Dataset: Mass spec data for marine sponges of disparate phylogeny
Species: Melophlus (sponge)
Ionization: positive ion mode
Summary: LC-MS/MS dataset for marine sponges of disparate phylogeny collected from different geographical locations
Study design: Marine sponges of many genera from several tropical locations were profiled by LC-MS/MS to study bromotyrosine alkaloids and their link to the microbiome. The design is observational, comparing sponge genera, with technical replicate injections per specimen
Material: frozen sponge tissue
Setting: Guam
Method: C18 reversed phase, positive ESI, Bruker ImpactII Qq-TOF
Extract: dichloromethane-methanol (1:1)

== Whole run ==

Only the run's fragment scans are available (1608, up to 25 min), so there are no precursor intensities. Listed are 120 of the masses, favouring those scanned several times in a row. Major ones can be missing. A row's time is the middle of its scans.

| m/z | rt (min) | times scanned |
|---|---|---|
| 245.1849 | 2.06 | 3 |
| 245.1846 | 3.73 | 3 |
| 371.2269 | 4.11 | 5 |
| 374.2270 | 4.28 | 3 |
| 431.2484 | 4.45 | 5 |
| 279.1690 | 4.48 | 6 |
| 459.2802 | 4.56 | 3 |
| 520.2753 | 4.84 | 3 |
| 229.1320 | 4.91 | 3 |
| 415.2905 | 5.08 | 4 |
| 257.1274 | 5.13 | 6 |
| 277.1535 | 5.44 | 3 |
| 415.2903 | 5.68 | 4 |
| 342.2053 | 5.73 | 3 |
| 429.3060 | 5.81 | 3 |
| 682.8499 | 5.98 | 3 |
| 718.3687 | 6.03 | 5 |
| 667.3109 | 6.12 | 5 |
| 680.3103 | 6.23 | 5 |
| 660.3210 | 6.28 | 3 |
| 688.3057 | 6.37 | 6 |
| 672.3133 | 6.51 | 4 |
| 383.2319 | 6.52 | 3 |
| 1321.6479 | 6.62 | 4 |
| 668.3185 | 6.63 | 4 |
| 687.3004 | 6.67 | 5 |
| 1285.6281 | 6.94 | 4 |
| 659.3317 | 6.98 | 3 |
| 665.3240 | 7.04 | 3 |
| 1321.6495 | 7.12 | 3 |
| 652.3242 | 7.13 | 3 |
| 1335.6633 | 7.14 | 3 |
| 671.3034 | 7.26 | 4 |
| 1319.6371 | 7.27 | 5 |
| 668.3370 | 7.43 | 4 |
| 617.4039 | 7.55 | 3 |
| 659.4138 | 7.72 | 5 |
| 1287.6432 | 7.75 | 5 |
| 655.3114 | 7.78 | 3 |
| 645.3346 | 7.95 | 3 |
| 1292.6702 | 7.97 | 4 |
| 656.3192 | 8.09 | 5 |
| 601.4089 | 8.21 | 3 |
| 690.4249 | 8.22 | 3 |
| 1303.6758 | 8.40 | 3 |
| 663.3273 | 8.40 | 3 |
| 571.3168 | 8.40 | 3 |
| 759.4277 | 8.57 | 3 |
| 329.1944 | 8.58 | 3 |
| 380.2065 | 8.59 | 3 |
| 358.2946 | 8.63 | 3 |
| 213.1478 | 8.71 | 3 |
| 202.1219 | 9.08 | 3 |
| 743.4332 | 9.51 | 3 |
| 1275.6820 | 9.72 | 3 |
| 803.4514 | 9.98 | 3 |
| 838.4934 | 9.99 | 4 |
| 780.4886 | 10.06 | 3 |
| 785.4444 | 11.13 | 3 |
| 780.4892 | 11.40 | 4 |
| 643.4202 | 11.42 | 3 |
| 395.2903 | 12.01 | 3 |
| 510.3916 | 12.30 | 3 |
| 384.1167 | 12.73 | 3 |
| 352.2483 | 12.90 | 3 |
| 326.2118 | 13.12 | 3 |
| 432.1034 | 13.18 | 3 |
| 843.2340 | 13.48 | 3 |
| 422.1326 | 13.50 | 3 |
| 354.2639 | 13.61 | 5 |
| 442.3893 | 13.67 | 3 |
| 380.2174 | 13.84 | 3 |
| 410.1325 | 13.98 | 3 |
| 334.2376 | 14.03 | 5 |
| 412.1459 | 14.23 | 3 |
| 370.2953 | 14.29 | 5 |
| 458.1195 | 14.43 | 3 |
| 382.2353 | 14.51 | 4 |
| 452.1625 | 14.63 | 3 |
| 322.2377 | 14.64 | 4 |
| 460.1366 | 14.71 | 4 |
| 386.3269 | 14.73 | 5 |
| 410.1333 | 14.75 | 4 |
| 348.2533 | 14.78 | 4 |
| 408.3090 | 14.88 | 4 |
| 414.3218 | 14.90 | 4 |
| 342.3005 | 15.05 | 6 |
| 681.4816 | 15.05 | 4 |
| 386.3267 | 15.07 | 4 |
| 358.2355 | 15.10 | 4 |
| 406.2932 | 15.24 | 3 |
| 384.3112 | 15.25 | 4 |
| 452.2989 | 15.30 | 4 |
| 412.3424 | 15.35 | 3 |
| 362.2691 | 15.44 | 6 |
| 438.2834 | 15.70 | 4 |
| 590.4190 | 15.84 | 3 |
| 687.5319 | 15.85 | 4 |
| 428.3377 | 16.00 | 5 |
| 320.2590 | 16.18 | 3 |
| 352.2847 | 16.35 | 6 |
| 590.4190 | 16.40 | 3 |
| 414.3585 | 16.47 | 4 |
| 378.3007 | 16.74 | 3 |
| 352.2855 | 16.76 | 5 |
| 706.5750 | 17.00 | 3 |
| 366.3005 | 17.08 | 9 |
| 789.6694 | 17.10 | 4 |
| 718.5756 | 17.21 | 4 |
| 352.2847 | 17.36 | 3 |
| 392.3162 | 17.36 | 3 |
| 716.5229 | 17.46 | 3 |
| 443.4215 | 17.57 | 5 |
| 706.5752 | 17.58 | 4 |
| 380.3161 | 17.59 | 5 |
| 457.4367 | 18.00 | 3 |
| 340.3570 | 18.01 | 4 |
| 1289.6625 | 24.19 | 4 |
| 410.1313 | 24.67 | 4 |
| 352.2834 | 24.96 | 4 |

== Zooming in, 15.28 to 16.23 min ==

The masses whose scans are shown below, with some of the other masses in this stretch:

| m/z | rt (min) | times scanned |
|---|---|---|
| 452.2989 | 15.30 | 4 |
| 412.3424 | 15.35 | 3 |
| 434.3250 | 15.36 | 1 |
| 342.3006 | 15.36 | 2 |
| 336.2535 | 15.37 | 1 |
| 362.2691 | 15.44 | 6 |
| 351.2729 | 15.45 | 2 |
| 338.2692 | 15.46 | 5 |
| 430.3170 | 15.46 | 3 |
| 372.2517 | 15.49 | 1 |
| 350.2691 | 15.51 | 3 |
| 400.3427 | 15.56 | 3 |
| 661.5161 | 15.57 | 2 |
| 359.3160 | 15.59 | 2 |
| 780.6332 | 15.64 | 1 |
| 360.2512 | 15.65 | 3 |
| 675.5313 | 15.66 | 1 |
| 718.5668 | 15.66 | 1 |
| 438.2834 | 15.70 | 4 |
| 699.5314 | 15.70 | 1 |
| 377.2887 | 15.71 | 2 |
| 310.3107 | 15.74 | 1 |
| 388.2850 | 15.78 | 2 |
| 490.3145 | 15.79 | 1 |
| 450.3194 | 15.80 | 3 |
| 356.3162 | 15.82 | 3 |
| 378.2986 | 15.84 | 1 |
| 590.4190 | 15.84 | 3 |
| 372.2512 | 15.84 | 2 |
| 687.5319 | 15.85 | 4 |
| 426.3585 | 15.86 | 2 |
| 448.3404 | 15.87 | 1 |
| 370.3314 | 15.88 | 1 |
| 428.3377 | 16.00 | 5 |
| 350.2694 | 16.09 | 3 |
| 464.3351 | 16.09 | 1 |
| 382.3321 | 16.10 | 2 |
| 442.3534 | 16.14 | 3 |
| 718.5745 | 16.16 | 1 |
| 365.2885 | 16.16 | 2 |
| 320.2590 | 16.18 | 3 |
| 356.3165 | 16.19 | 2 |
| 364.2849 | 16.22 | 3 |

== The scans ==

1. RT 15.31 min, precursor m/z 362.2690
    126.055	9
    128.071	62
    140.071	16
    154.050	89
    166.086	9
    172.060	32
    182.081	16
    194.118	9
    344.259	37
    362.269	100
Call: Ion formula C22H36NO3+; adduct and structure open.
Fragment ions: 362.269 precursor; 344.259 C22H34NO2+; 194.118 C11H16NO2+; 182.081 C9H12NO3+; 166.086 C9H12NO2+; 154.050 C7H8NO3+; 140.071 C7H10NO2+; 128.071 C6H10NO2+; 126.055 C6H8NO2+

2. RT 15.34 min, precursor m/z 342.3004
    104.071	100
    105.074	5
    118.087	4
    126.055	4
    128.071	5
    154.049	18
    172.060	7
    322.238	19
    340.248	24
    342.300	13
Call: C20H40NO3+; most likely C20H39NO3 as [M+H]+. No structure assigned.
Fragment ions: 342.300 precursor; 128.071 C6H10NO2+; 126.055 C6H8NO2+; 118.087 C5H12NO2+; 104.071 C4H10NO2+

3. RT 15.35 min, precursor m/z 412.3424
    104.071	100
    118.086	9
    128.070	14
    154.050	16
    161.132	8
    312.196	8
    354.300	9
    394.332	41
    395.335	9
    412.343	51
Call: Ion formula C24H46NO4+; adduct and structure open.
Fragment ions: 412.343 precursor; 394.332 C24H44NO3+; 354.300 C21H40NO3+; 161.132 C12H17+; 154.050 C7H8NO3+; 128.070 C6H10NO2+; 118.086 C5H12NO2+; 104.071 C4H10NO2+

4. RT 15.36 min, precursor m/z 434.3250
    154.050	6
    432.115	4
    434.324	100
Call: C24H45NNaO4+; most likely C24H45NO4 as [M+Na]+. No structure assigned. Another ion of the same compound would help confirm this.
Fragment ions: 434.324 precursor; 154.050 C7H8NO3+

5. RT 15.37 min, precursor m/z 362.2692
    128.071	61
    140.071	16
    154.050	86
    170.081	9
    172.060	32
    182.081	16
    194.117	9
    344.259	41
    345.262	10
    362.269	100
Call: Ion formula C22H36NO3+; adduct and structure open.
Fragment ions: 362.269 precursor; 344.259 C22H34NO2+; 194.117 C11H16NO2+; 182.081 C9H12NO3+; 170.081 C8H12NO3+; 154.050 C7H8NO3+; 140.071 C7H10NO2+; 128.071 C6H10NO2+

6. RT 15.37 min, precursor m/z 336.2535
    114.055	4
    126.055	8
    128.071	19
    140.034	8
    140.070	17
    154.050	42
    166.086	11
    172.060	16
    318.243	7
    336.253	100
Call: C20H34NO3+; most likely C20H33NO3 as [M+H]+. No structure assigned.
Fragment ions: 336.253 precursor; 318.243 C20H32NO2+; 166.086 C9H12NO2+; 154.050 C7H8NO3+; 140.070 C7H10NO2+; 140.034 C6H6NO3+; 128.071 C6H10NO2+; 126.055 C6H8NO2+; 114.055 C5H8NO2+

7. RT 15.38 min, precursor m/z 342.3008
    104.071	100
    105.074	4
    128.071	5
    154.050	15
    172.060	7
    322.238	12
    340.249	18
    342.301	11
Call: C20H40NO3+; most likely C20H39NO3 as [M+H]+. No structure assigned. Class: Carboxylic acids and derivatives.
Fragment ions: 342.301 precursor; 128.071 C6H10NO2+; 104.071 C4H10NO2+

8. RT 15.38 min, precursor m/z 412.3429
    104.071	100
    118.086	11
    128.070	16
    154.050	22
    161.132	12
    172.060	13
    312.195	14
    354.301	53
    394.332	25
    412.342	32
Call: Appears at about the same time as scan 4, and the two masses fit one molecule, C24H45NO4, as [M+Na]+ there and [M+H]+ here. The ion is then C24H46NO4+.
Fragment ions: 412.342 precursor; 394.332 C24H44NO3+; 354.301 C21H40NO3+; 172.060 C7H10NO4+; 161.132 C12H17+; 154.050 C7H8NO3+; 128.070 C6H10NO2+; 118.086 C5H12NO2+; 104.071 C4H10NO2+

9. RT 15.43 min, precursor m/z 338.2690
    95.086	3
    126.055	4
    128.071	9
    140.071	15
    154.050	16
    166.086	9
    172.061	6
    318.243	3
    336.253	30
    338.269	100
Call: Ion formula C20H36NO3+; adduct and structure open.
Fragment ions: 338.269 precursor; 166.086 C9H12NO2+; 154.050 C7H8NO3+; 140.071 C7H10NO2+; 128.071 C6H10NO2+; 126.055 C6H8NO2+; 95.086 C7H11+

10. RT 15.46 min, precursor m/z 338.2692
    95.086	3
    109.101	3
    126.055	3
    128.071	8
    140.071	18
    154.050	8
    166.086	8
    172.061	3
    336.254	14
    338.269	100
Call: Ion formula C20H36NO3+; adduct and structure open.
Fragment ions: 338.269 precursor; 166.086 C9H12NO2+; 154.050 C7H8NO3+; 140.071 C7H10NO2+; 128.071 C6H10NO2+; 126.055 C6H8NO2+; 109.101 C8H13+; 95.086 C7H11+

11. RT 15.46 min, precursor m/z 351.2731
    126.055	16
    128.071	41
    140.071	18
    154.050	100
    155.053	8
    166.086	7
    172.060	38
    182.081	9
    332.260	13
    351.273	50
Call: Best ion formula, uncertain: C21H36NO3+. What was isolated is the M+1 isotope of that ion.

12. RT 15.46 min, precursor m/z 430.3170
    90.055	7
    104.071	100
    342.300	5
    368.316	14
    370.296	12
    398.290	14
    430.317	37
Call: Best ion formula, uncertain: C23H44NO6+.
Fragment ions: 430.317 precursor; 398.290 C22H40NO5+; 370.296 C21H40NO4+; 368.316 C22H42NO3+; 342.300 C20H40NO3+; 104.071 C4H10NO2+; 90.055 C3H8NO2+

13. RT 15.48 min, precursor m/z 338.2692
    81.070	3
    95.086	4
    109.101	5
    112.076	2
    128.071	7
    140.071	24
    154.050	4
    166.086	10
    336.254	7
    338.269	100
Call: Ion formula C20H36NO3+; adduct and structure open.
Fragment ions: 338.269 precursor; 166.086 C9H12NO2+; 154.050 C7H8NO3+; 140.071 C7H10NO2+; 128.071 C6H10NO2+; 112.076 C6H10NO+; 109.101 C8H13+; 95.086 C7H11+; 81.070 C6H9+

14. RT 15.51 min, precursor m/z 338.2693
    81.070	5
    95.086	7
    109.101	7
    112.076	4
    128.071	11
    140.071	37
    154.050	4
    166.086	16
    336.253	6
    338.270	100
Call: Ion formula C20H36NO3+; adduct and structure open.
Fragment ions: 338.270 precursor; 166.086 C9H12NO2+; 154.050 C7H8NO3+; 140.071 C7H10NO2+; 128.071 C6H10NO2+; 112.076 C6H10NO+; 109.101 C8H13+; 95.086 C7H11+; 81.070 C6H9+

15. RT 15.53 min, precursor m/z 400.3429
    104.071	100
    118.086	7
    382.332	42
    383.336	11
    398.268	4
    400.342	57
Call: Ion formula C23H46NO4+; adduct and structure open.
Fragment ions: 400.342 precursor; 382.332 C23H44NO3+; 118.086 C5H12NO2+; 104.071 C4H10NO2+

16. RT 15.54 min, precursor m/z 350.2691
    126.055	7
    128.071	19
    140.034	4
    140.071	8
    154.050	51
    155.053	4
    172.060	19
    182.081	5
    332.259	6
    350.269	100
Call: C21H36NO3+; most likely C21H35NO3 as [M+H]+. No structure assigned.
Fragment ions: 350.269 precursor; 332.259 C21H34NO2+; 182.081 C9H12NO3+; 154.050 C7H8NO3+; 140.071 C7H10NO2+; 140.034 C6H6NO3+; 128.071 C6H10NO2+; 126.055 C6H8NO2+

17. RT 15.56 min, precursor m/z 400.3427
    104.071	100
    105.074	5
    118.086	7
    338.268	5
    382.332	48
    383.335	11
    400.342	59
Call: Ion formula C23H46NO4+; adduct and structure open.
Fragment ions: 400.342 precursor; 382.332 C23H44NO3+; 338.268 C20H36NO3+; 118.086 C5H12NO2+; 104.071 C4H10NO2+

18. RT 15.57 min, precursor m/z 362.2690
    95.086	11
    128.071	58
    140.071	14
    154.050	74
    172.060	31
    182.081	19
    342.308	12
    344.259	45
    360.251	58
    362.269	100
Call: Ion formula C22H36NO3+; adduct and structure open.
Fragment ions: 362.269 precursor; 344.259 C22H34NO2+; 182.081 C9H12NO3+; 154.050 C7H8NO3+; 140.071 C7H10NO2+; 128.071 C6H10NO2+; 95.086 C7H11+

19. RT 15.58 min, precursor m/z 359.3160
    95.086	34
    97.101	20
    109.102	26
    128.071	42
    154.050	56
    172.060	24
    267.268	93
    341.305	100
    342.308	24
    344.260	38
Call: A weak lead: MG 18:0, C21H42O4, [M+H]+.
Fragment ions: 341.305 C21H41O3+; 267.268 C18H35O+; 109.102 C8H13+; 97.101 C7H13+; 95.086 C7H11+

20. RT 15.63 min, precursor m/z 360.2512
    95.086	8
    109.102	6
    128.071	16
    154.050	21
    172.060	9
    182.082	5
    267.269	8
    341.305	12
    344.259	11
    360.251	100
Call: C20H35NNaO3+; most likely C20H35NO3 as [M+Na]+. No structure assigned. Another ion of the same compound would help confirm this.
Fragment ions: 360.251 precursor; 267.269 C18H35O+; 182.082 C9H12NO3+; 154.050 C7H8NO3+; 128.071 C6H10NO2+; 109.102 C8H13+; 95.086 C7H11+

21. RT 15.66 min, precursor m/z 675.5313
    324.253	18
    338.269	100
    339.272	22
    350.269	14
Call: Elutes with scan 20, and the two masses fit one molecule, C20H35NO3, as [M+Na]+ there and [2M+H]+ here. Going by this scan only: The ion at 338.269 would be the monomer if this is a proton-bound dimer. Formula candidates: C37H75N2O6S+ 0.34.

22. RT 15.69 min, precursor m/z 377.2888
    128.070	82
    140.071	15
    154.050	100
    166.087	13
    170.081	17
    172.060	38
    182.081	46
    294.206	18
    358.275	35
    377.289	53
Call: Not annotated.

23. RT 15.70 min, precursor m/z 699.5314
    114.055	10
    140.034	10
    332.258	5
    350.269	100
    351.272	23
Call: Best ion formula, uncertain: C42H71N2O6+.
Fragment ions: 350.269 C21H36NO3+; 332.258 C21H34NO2+; 140.034 C6H6NO3+; 114.055 C5H8NO2+

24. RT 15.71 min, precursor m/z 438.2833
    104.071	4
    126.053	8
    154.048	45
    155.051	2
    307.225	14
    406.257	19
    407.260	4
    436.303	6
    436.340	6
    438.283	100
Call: Mass differences fit CH4O to 406.257. By mass alone: 104.071 C4H10NO2+.

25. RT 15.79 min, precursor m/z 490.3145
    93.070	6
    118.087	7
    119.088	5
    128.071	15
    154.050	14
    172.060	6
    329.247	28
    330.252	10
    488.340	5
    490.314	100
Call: Formula candidates: C28H44NO6+ 0.58. If C28H44NO6+: assigned ions: 329.247 C22H33O2+, 172.060 C7H10NO4+, 154.050 C7H8NO3+, 128.071 C6H10NO2+, 118.087 C5H12NO2+, 93.070 C7H9+.

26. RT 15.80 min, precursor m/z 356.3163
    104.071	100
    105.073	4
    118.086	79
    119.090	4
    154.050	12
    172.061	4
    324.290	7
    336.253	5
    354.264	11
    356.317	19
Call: C21H42NO3+; most likely C21H41NO3 as [M+H]+. No structure assigned. Class: Carboxylic acids and derivatives.
Fragment ions: 356.317 precursor; 324.290 C20H38NO2+; 118.086 C5H12NO2+; 104.071 C4H10NO2+

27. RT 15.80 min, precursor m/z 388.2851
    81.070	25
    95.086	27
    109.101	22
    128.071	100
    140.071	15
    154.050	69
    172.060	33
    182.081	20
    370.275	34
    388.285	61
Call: C24H38NO3+; most likely C24H37NO3 as [M+H]+. No structure assigned.
Fragment ions: 388.285 precursor; 370.275 C24H36NO2+; 182.081 C9H12NO3+; 154.050 C7H8NO3+; 140.071 C7H10NO2+; 128.071 C6H10NO2+; 109.101 C8H13+; 95.086 C7H11+; 81.070 C6H9+

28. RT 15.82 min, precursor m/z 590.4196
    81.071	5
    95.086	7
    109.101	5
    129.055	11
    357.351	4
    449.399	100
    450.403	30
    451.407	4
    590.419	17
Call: Ion formula C31H61NO7P+; adduct and structure open. Class: Glycerophospholipids.
Fragment ions: 590.419 precursor; 449.399 C29H53O3+; 357.351 C26H45+; 129.055 C6H9O3+; 109.101 C8H13+; 95.086 C7H11+; 81.071 C6H9+

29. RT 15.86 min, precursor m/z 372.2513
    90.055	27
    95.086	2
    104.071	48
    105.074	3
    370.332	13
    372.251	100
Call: Formula candidates: C23H34NO3+ 0.54. Top candidate: [M+H]+ of C23H33NO3. If C23H34NO3+: assigned product ions: 104.071 C4H10NO2+, 95.086 C7H11+, 90.055 C3H8NO2+.

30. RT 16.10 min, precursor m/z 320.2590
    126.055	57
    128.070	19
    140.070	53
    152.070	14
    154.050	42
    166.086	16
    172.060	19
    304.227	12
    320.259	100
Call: By mass alone: 126.055 C6H8NO2+.

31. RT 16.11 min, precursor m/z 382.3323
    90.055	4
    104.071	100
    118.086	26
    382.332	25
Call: A weak lead: FA 20:1 amide of alanine, C23H43NO3, [M+H]+.
Fragment ions: 382.332 precursor; 118.086 C5H12NO2+; 104.071 C4H10NO2+; 90.055 C3H8NO2+

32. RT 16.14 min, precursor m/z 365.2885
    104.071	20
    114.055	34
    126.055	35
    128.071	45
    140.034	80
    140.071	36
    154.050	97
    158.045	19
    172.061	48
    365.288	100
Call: Best ion formula, uncertain: C22H38NO3+. What was isolated is the M+1 isotope of that ion.

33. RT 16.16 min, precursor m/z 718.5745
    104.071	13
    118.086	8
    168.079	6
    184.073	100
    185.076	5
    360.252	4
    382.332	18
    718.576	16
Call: [M+H]+ of PC O-32:1, C40H80NO7P (rule-based lipid annotation).
Fragment ions: 718.576 precursor; 382.332 C23H44NO3+; 360.252 C22H34NO3+; 184.073 C5H15NO4P+; 168.079 C5H15NO3P+; 118.086 C5H12NO2+; 104.071 C4H10NO2+

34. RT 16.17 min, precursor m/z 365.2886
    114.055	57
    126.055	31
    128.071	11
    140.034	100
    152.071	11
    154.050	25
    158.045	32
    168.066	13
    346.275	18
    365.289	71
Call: Best ion formula, uncertain: C22H38NO3+. What was isolated is the M+1 isotope of that ion.

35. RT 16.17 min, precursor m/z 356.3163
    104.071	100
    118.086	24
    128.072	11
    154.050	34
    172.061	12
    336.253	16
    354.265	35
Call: Best ion formula, uncertain: C21H42NO3+.
Fragment ions: 118.086 C5H12NO2+; 104.071 C4H10NO2+

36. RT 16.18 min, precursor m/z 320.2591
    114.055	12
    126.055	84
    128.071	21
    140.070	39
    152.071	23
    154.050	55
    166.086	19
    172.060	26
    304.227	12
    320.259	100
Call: By mass alone: 152.071 C8H10NO2+, 128.071 C6H10NO2+, 126.055 C6H8NO2+, 114.055 C5H8NO2+.

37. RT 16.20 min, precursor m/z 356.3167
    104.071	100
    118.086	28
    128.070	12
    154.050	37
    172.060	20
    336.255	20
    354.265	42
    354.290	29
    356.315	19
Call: Best ion formula, uncertain: C21H42NO3+.

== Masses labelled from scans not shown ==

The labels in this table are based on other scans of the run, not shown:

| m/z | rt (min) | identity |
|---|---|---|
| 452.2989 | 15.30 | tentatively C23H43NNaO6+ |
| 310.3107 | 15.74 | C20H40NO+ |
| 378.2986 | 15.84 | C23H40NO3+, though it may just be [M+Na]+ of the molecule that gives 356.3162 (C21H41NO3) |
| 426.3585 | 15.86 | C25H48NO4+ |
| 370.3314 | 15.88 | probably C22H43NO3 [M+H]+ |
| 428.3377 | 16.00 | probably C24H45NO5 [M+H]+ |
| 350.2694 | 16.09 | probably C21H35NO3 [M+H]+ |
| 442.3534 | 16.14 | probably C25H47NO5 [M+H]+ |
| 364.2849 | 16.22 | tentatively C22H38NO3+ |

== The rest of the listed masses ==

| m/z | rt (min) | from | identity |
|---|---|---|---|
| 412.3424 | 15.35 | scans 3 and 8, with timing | probably [M+H]+ of the molecule that gives 434.3250 (C24H45NO4) |
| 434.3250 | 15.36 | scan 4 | probably C24H45NO4 [M+Na]+ |
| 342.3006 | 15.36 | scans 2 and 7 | probably C20H39NO3 [M+H]+ |
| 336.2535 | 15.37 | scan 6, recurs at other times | probably C20H33NO3 [M+H]+ (perhaps background, or a peak's tail) |
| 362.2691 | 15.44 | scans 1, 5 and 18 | C22H36NO3+ |
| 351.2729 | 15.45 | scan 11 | perhaps an isotope peak of C21H36NO3+ |
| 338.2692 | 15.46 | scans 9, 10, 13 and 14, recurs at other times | C20H36NO3+ (perhaps background, or a peak's tail) |
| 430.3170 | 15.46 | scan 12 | tentatively C23H44NO6+ |
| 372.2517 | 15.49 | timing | probably [M+Na]+ of the molecule that gives 350.2691 (C21H35NO3) |
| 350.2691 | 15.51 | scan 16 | probably C21H35NO3 [M+H]+ |
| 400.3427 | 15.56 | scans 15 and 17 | C23H46NO4+ |
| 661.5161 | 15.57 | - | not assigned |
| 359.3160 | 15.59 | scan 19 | tentatively MG 18:0, C21H42O4 [M+H]+ |
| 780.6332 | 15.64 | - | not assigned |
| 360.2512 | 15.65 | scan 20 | probably C20H35NO3 [M+Na]+ |
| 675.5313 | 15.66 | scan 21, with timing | probably [2M+H]+ of the molecule that gives 360.2512 (C20H35NO3) |
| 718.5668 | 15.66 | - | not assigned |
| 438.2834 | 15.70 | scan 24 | not assigned |
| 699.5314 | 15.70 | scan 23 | tentatively C42H71N2O6+ |
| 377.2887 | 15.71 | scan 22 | not assigned |
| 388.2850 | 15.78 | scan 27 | probably C24H37NO3 [M+H]+ |
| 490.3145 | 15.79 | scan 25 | not assigned |
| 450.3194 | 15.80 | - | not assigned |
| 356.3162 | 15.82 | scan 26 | probably C21H41NO3 [M+H]+ |
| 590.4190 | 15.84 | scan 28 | C31H61NO7P+ |
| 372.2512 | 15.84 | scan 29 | not assigned |
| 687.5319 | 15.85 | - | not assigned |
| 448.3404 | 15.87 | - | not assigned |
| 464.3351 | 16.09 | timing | probably [M+Na]+ of the molecule that gives 442.3534 (C25H47NO5) |
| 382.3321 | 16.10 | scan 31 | tentatively FA 20:1 amide of alanine, C23H43NO3 [M+H]+ |
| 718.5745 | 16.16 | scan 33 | PC O-32:1, C40H80NO7P [M+H]+ |
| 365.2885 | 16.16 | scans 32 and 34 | perhaps an isotope peak of C22H38NO3+ |
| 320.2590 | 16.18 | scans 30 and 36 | not assigned |
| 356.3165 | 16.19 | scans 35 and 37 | tentatively C21H42NO3+ |

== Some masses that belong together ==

- At 15.36 min, 2 masses probably come from one molecule, C24H45NO4: 434.3250 [M+Na]+ and 412.3424 [M+H]+.
- At 15.51 min, 2 masses probably come from one molecule, C21H35NO3: 350.2691 [M+H]+ and 372.2517 [M+Na]+.
- At 15.65 min, 2 masses probably come from one molecule, C20H35NO3: 360.2512 [M+Na]+ and 675.5313 [2M+H]+.
- At 16.14 min, 2 masses probably come from one molecule, C25H47NO5: 442.3534 [M+H]+ and 464.3351 [M+Na]+.